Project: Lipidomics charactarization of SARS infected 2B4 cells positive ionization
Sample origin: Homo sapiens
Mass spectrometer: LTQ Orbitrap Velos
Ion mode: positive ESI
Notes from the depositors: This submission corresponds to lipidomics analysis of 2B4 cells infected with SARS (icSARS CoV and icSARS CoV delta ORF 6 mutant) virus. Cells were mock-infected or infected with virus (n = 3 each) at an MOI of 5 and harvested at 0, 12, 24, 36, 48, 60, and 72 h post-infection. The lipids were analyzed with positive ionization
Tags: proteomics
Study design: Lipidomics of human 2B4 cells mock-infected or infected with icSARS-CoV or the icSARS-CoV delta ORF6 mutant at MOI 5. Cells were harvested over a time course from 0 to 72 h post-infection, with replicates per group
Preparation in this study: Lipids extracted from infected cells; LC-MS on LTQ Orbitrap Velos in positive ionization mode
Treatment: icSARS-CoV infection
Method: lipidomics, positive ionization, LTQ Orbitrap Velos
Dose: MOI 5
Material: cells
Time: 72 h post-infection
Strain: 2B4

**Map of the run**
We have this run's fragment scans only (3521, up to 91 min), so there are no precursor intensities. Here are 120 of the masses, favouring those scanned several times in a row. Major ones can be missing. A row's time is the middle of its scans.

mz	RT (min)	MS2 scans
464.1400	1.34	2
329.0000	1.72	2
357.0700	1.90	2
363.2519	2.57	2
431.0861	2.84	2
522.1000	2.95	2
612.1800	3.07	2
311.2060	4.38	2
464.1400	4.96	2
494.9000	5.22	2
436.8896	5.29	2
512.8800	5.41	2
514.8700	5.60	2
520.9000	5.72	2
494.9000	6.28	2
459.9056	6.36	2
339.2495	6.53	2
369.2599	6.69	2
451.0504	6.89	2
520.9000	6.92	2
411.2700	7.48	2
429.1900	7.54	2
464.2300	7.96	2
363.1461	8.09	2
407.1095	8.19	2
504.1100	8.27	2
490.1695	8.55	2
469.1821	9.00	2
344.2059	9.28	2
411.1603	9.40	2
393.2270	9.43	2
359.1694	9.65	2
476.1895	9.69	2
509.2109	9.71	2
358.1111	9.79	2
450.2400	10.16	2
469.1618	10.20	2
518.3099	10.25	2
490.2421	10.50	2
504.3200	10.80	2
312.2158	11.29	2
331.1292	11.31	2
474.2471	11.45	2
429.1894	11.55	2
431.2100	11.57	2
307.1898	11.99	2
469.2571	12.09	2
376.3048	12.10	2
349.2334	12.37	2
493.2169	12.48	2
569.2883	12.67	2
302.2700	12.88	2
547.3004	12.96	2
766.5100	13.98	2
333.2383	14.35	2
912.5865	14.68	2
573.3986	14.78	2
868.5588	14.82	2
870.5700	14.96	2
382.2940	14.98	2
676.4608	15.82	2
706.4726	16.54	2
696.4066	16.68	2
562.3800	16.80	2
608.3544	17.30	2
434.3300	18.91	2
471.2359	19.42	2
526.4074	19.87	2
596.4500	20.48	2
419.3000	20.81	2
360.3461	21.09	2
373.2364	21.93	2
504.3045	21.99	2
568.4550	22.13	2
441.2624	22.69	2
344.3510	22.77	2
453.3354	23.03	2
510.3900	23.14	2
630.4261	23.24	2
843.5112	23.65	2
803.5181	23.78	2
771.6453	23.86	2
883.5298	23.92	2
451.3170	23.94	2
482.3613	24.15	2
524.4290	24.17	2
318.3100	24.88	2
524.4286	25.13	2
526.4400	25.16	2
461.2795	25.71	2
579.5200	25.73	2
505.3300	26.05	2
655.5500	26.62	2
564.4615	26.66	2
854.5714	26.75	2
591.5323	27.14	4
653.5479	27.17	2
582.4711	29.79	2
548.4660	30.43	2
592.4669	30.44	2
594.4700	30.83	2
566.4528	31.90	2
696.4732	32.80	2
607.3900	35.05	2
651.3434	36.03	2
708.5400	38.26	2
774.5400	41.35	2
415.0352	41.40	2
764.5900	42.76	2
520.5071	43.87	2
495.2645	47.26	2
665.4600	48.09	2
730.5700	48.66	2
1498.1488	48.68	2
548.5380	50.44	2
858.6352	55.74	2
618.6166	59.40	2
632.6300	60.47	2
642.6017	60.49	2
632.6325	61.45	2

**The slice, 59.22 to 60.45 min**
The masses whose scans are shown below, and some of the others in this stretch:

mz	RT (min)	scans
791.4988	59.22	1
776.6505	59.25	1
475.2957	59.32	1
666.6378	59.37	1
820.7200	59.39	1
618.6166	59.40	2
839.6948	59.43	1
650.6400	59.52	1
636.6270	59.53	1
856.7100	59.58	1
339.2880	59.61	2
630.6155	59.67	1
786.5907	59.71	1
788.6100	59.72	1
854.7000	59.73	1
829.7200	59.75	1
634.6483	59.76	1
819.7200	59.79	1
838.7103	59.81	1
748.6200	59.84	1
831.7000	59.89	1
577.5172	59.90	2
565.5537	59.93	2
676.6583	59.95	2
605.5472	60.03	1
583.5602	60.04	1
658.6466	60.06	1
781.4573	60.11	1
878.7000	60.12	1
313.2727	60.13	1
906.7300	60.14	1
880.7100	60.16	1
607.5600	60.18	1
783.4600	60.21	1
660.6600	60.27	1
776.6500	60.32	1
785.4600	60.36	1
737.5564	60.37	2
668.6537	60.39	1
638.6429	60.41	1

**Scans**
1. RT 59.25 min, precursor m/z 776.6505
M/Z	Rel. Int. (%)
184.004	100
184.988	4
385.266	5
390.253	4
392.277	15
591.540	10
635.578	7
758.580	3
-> Composition C44H91NO7P+; not identified further. A better scan would help confirm this.

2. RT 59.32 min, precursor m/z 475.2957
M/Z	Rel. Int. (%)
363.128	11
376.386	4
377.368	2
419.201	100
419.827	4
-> Composition C28H44O4P+; not identified further. A better scan would help confirm this. Much of the strong signal is not assigned to this ion.

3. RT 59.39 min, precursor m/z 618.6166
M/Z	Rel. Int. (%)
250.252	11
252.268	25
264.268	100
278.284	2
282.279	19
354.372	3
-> Lipid: Cer 18:1;O2/23:0 (C41H81NO3, [M+H-H2O]+). Double-bond positions are not determined.
Annotated peaks:
250.252 C17H32N+
252.268 C17H34N+
264.268 C18H34N+
282.279 C18H36NO+

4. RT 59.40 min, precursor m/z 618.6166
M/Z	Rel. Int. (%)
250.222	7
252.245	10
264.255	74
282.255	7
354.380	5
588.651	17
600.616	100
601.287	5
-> Composition C41H80NO2+; not identified further. A better scan would help confirm this. Much of the strong signal is not assigned to this ion.

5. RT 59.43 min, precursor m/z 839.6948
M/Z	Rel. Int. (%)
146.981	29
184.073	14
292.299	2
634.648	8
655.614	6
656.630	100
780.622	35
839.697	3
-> C47H97N2NaO6P+; most likely C47H97N2O6P as [M+Na]+. No structure assigned. Estimated probability 0.76. Likely class: Sphingolipids.
Annotated peaks:
146.981 C2H5NaO4P+
634.648 C42H84NO2+
780.622 C44H88NNaO6P+
839.697 C47H97N2NaO6P+ (precursor)

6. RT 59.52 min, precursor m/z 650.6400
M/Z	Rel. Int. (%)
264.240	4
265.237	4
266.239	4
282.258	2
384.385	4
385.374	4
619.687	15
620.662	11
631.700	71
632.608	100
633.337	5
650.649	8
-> Ion formula probably C42H84NO3+. A better scan would help confirm this. Estimated probability 0.90.

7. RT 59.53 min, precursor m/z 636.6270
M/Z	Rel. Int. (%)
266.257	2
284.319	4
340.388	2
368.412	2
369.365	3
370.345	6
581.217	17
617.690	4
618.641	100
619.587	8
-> Composition C41H82NO3+; not identified further. A better scan would help confirm this.

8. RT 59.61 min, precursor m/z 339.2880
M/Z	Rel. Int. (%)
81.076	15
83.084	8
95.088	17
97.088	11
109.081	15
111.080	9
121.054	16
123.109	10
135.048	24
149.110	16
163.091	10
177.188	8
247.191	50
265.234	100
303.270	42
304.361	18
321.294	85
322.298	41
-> Ion formula probably C21H39O3+. A better scan would help confirm this. Much of the strong signal is not assigned to this ion.

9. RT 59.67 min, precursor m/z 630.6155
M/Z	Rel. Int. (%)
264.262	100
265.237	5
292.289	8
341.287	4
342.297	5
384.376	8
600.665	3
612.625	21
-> Ion formula probably C42H80NO2+. Much of the strong signal is not assigned to this ion.

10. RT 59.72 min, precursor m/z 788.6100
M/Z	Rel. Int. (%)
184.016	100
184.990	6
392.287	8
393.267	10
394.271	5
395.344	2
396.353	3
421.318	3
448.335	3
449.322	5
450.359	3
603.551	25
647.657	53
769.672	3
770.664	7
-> Ion formula probably C44H87NO8P+. A better scan would help confirm this. Estimated probability 0.57.
Annotated peaks:
184.016 C7H7NO3P+
393.267 C26H35NO2+•
603.551 C43H71O+

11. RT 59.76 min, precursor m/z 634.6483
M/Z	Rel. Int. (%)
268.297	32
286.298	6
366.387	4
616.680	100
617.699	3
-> Ion formula probably C42H84NO2+. Much of the strong signal is not assigned to this ion.

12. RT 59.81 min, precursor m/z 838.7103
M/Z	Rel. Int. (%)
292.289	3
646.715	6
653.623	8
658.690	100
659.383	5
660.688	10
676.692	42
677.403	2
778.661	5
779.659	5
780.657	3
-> Composition C50H96NO8+; not identified further. A better scan would help confirm this.

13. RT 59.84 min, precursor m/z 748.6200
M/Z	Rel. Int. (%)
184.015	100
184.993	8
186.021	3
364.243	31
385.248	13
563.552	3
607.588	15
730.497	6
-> Ion formula probably C42H87NO7P+. A better scan would help confirm this. Estimated probability 0.67.
Annotated peaks:
184.015 C7H7NO3P+
385.248 C21H38O4P+

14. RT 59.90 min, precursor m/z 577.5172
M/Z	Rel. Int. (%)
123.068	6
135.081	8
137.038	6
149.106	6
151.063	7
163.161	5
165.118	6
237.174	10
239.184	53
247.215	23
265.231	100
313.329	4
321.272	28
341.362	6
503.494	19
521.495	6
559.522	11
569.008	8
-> Ion formula probably C37H69O4+. A better scan would help confirm this. Much of the strong signal is not assigned to this ion.

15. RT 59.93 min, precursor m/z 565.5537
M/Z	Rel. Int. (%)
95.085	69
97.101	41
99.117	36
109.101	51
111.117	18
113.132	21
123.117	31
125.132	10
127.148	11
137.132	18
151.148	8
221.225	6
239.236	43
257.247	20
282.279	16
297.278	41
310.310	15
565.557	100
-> Ion formula probably C37H73O3+. Another ion of the same compound would help confirm this. Estimated probability 0.66.
Annotated peaks:
95.085 C7H11+
97.101 C7H13+
99.117 C7H15+
109.101 C8H13+
111.117 C8H15+
113.132 C8H17+
123.117 C9H15+
125.132 C9H17+
127.148 C9H19+
137.132 C10H17+
151.148 C11H19+
221.225 C16H29+
239.236 C16H31O+
257.247 C16H33O2+
297.278 C19H37O2+
565.557 C37H73O3+ (precursor)

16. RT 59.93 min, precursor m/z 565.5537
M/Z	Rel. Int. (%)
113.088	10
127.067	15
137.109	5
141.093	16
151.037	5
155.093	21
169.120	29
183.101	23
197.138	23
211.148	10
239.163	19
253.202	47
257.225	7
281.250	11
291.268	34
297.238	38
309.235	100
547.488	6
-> Ion formula probably C37H73O3+. Another ion of the same compound would help confirm this. Much of the strong signal is not assigned to this ion.

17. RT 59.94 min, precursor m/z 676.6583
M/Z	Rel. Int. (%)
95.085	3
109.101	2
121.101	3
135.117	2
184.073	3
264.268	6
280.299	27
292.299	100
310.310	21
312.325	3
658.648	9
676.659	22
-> C44H86NO3+; most likely C44H85NO3 as [M+H]+. No structure assigned. Estimated probability 0.99. Likely class: Sphingolipids.
Annotated peaks:
264.268 C18H34N+
280.299 C19H38N+
292.299 C20H38N+
310.310 C20H40NO+
658.648 C44H84NO2+
676.659 C44H86NO3+ (precursor)

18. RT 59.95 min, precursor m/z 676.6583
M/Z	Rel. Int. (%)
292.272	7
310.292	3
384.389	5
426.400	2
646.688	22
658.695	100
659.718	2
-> Composition C44H86NO3+; not identified further. A better scan would help confirm this. Much of the strong signal is not assigned to this ion.

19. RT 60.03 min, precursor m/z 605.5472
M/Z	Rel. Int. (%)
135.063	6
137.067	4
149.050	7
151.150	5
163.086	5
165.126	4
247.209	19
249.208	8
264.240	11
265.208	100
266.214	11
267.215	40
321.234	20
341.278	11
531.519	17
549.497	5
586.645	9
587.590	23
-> Composition C39H73O4+; not identified further. A better scan would help confirm this.

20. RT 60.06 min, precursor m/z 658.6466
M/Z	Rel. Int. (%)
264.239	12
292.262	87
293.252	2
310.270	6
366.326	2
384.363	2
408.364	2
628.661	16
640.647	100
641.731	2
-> Ion formula probably C44H84NO2+. Much of the strong signal is not assigned to this ion.

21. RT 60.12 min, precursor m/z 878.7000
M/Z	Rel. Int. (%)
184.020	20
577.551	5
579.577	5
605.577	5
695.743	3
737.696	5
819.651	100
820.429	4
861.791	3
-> Ion formula probably C52H97NO7P+. A better scan would help confirm this. Estimated probability 0.58.
Annotated peaks:
577.551 C38H73O3+
819.651 C49H90NO6P+•

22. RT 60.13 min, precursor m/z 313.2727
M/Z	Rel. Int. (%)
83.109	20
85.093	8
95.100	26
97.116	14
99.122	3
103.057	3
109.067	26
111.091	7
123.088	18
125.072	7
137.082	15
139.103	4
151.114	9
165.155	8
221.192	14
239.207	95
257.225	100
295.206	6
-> Ion formula probably C19H37O3+. Much of the strong signal is not assigned to this ion.

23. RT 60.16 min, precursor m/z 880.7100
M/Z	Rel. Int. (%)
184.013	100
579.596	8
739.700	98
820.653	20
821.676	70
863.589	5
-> Probably PC O-44:4, C52H98NO7P, as [M+H]+. A better scan would help confirm this. Estimated probability 0.84.
Annotated peaks:
820.653 C49H91NO6P+
821.676 C50H94O6P+

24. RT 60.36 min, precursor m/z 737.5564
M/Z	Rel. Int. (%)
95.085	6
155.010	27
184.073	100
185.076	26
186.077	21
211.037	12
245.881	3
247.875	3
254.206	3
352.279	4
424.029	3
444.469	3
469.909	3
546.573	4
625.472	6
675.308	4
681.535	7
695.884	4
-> Probably SM 37:5;O2, C42H77N2O6P, as [M+H]+. Estimated probability 0.76.
Annotated peaks:
95.085 C7H11+
155.010 C3H8O5P+
184.073 C5H15NO4P+
211.037 C6H12O6P+
681.535 C39H74N2O5P+

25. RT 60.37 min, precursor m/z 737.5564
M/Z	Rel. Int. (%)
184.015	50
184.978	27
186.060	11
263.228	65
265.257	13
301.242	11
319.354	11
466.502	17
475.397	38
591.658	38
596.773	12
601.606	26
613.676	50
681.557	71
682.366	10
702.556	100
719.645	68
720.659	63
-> Ion formula probably C42H78N2O6P+. A better scan would help confirm this.

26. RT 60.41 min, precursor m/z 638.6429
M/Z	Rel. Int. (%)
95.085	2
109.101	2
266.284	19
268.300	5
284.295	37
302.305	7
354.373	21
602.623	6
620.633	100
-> Probably Cer 41:0;O2, C41H83NO3, as [M+H]+. Estimated probability 0.82.
Annotated peaks:
266.284 C18H36N+
268.300 C18H38N+
284.295 C18H38NO+
302.305 C18H40NO2+
354.373 C23H48NO+
602.623 C41H80NO+
620.633 C41H82NO2+

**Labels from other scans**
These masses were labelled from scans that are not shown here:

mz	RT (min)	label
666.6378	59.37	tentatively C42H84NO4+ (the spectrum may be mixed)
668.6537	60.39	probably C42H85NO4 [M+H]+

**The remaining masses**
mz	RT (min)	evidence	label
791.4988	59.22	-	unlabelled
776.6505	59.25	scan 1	probably C44H91NO7P+
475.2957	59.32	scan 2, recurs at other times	probably C28H44O4P+ (the spectrum may be mixed) (perhaps background, or a peak's tail)
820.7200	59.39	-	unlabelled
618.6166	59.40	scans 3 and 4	Cer 18:1;O2/23:0, C41H81NO3 [M+H-H2O]+
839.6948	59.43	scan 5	probably C47H97N2O6P [M+Na]+
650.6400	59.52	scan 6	tentatively C42H84NO3+
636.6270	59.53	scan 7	probably C41H82NO3+
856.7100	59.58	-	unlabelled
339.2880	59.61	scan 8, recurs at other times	tentatively C21H39O3+ (the spectrum may be mixed) (perhaps background, or a peak's tail)
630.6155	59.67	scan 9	tentatively C42H80NO2+ (the spectrum may be mixed)
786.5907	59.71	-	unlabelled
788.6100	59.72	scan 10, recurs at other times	tentatively C44H87NO8P+ (perhaps background, or a peak's tail)
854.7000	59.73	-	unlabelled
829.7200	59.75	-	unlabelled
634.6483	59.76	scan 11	tentatively C42H84NO2+ (the spectrum may be mixed)
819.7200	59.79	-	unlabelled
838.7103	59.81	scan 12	probably C50H96NO8+
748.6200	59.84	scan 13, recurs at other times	tentatively C42H87NO7P+ (perhaps background, or a peak's tail)
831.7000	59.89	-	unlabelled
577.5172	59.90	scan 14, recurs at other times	tentatively C37H69O4+ (the spectrum may be mixed) (perhaps background, or a peak's tail)
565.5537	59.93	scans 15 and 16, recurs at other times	tentatively C37H73O3+ (perhaps background, or a peak's tail)
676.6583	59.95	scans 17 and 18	probably C44H85NO3 [M+H]+
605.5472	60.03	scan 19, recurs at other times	probably C39H73O4+ (perhaps background, or a peak's tail)
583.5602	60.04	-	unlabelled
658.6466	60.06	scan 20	tentatively C44H84NO2+ (the spectrum may be mixed)
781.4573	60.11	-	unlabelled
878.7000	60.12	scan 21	tentatively C52H97NO7P+
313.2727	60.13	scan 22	tentatively C19H37O3+ (the spectrum may be mixed)
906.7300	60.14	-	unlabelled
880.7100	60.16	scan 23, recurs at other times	likely PC O-44:4, C52H98NO7P [M+H]+ (perhaps background, or a peak's tail)
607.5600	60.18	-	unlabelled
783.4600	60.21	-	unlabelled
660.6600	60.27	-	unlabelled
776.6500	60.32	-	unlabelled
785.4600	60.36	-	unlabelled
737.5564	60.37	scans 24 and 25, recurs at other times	likely SM 37:5;O2, C42H77N2O6P [M+H]+ (perhaps background, or a peak's tail)
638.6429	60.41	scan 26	likely Cer 41:0;O2, C41H83NO3 [M+H]+